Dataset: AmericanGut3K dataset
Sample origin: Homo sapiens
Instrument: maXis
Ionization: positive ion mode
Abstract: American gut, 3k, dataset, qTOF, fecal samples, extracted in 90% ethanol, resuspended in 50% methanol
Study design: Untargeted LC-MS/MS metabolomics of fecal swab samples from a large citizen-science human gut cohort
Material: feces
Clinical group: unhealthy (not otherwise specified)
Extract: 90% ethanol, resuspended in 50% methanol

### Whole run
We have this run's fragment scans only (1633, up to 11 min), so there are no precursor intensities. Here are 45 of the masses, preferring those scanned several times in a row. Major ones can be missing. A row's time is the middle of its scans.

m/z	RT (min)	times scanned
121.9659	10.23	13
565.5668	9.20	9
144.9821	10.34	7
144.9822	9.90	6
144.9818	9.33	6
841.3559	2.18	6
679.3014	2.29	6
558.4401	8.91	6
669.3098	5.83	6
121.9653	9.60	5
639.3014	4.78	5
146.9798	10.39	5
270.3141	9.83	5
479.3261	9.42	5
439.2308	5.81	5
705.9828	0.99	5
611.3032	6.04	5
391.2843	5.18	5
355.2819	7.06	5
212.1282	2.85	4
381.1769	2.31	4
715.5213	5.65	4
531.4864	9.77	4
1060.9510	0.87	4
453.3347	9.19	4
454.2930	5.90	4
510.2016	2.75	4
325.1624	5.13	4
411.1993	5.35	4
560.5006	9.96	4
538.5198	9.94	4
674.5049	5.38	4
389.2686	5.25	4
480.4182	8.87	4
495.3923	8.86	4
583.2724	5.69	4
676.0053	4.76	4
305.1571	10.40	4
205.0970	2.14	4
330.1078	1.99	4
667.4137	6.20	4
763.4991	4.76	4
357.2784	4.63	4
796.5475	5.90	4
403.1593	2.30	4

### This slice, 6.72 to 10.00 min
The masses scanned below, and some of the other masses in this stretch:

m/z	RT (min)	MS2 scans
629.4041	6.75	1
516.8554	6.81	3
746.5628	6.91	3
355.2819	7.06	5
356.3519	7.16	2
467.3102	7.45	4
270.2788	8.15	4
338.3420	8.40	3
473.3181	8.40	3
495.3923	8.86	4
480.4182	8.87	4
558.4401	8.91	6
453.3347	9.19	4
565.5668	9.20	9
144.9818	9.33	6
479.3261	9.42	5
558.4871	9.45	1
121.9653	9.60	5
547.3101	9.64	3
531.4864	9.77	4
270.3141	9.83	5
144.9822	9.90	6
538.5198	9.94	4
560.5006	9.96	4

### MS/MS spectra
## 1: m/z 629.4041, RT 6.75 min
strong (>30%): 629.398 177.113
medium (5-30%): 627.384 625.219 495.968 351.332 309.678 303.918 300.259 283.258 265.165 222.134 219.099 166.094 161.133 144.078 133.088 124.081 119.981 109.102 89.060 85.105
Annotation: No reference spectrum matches. No formula scored well. Small ions: 161.133 C12H17+, 89.060 C4H9O2+.

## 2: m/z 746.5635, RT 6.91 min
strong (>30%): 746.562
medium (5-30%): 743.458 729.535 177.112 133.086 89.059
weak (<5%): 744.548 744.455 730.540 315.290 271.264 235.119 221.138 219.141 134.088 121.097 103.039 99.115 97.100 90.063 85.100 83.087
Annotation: Ion C37H80NO13+, likely [M+NH4]+ of C37H76O13; structure open. Likely class: Organooxygen compounds.
Possible structures for C37H76O13 [M+NH4]+ (probability):
  CCCCCCCCCCCCCOCCOCCOCCOCCOCCOCCOCCOCCOCCOCCOCCOCCO 0.34
  CC(C)CCCCCCCCCCOCCOCCOCCOCCOCCOCCOCCOCCOCCOCCOCCOCCO 0.06
  none of these 0.60
Assigned peaks:
  85.100: C6H13+
  89.059: C4H9O2+
  97.100: C7H13+
  103.039: C4H7O3+
  729.535: C37H77O13+ (loss of NH3)
  746.562: precursor

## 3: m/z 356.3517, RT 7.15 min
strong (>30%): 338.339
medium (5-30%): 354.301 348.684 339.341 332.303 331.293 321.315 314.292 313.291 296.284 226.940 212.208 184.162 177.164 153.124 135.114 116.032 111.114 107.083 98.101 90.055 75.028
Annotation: The ion is C22H46NO2+.
Assigned peaks:
  90.055: C3H8NO2+
  177.164: C13H21+
  321.315: C22H41O+ (loss of H2O + NH3)
  338.339: C22H44NO+ (loss of H2O)

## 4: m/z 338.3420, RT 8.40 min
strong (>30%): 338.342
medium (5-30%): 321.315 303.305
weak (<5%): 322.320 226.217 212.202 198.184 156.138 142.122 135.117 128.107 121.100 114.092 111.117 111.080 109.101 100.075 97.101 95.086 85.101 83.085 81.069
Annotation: C22H43NO, seen as [M+H]+: FA 22:1 amide. Compound class: fatty acid amide.
Assigned peaks:
  81.069: C6H9+
  83.085: C6H11+
  85.101: C6H13+
  95.086: C7H11+
  97.101: C7H13+
  100.075: C5H10NO+
  109.101: C8H13+
  111.080: C7H11O+
  111.117: C8H15+
  121.100: C9H13+
  128.107: C7H14NO+
  135.117: C10H15+
  142.122: C8H16NO+ (loss of C14H28)
  156.138: C9H18NO+ (loss of C13H26)
  198.184: C12H24NO+ (loss of C10H20)
  226.217: C14H28NO+ (loss of C8H16)
  321.315: C22H41O+ (loss of NH3)
  338.342: precursor

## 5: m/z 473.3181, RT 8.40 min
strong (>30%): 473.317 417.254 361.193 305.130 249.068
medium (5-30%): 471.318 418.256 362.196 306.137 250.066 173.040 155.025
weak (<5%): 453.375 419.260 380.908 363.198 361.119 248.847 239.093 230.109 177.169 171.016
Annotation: Ion C29H46O3P+, likely [M+H]+ of C29H45O3P; structure open. Likely class: Benzene and substituted derivatives.
Possible structures for C29H45O3P [M+H]+ (probability):
  CC(C)(C)c1ccc(OP(C)(=O)Oc2ccc(C(C)(C)C)cc2C(C)(C)C)c(C(C)(C)C)c1 0.25
  bis(2,4-ditert-butylphenyl) methyl phosphite, COP(Oc1ccc(C(C)(C)C)cc1C(C)(C)C)Oc1ccc(C(C)(C)C)cc1C(C)(C)C 0.14
  Cc1cc(C(C)(C)C)c(OP(O)Oc2ccc(C(C)(C)C)cc2C(C)(C)C)c(C(C)(C)C)c1 0.11
  none of these 0.50
Assigned peaks:
  305.130: C17H22O3P+ (loss of C12H24)
  306.137: C17H23O3P+•
  361.193: C21H30O3P+ (loss of C8H16)
  417.254: C25H38O3P+ (loss of C4H8)
  473.317: precursor

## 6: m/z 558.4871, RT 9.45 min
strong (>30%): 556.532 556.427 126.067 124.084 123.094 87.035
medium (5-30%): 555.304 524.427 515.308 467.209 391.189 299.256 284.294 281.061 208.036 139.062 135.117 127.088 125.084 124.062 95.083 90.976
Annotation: Ion formula probably C34H65NNaO3+. This ion alone may not settle the call. Much of the strong signal is not assigned to this ion.

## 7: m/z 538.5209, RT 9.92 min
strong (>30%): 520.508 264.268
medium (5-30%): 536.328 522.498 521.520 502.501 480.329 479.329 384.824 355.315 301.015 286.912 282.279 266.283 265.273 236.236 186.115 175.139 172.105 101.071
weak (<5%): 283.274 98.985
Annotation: Level 3: Cer 18:1;O2/16:0 | C34H67NO3 | [M+H]+.
Assigned peaks:
  236.236: C16H30N+
  264.268: C18H34N+
  266.283: C18H36N+
  282.279: C18H36NO+
  520.508: C34H66NO2+ (loss of H2O)

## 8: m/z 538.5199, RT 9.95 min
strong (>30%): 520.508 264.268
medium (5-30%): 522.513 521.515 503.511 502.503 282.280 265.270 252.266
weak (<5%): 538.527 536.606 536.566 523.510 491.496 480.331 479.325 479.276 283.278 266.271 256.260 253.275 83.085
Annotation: ceramide; Cer 18:1;O2/16:0; C34H67NO3; [M+H]+.
Assigned peaks:
  252.266: C17H34N+
  264.268: C18H34N+
  520.508: C34H66NO2+ (loss of H2O)

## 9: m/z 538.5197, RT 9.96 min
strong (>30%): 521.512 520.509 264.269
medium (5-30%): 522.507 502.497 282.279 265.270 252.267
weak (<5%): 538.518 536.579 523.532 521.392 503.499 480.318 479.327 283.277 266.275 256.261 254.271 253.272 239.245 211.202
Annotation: Level 3: Cer 18:1;O2/16:0 | C34H67NO3 | [M+H]+.
Assigned peaks:
  252.267: C17H34N+
  282.279: C18H36NO+
  502.497: C34H64NO+ (loss of 2 H2O)
  520.509: C34H66NO2+ (loss of H2O)
  538.518: precursor

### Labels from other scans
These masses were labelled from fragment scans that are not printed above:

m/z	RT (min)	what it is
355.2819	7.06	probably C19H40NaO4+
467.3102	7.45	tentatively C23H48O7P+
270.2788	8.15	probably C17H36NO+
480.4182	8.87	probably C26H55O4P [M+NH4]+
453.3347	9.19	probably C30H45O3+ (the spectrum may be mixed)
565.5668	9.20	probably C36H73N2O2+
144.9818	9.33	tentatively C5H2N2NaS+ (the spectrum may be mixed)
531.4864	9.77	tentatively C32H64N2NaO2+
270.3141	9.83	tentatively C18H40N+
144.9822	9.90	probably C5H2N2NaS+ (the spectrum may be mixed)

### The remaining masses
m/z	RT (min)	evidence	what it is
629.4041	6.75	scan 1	no label
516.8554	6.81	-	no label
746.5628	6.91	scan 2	probably C37H76O13 [M+NH4]+, in a PEG-type series, so probably a contaminant
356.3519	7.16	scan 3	C22H46NO2+
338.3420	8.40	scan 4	putatively FA 22:1 amide, C22H43NO [M+H]+, usually a lab contaminant
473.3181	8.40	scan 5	probably C29H45O3P [M+H]+
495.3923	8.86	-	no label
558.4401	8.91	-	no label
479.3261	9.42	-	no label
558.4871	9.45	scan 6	tentatively C34H65NNaO3+ (the spectrum may be mixed)
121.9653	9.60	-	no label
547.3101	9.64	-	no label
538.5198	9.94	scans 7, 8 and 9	Cer 18:1;O2/16:0, C34H67NO3 [M+H]+
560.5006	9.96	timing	probably [M+Na]+ of the molecule that gives 538.5198 (Cer 18:1;O2/16:0)

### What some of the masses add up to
- At 9.94 min, 2 masses probably come from one molecule, Cer 18:1;O2/16:0 (C34H67NO3): 538.5198 [M+H]+ and 560.5006 [M+Na]+.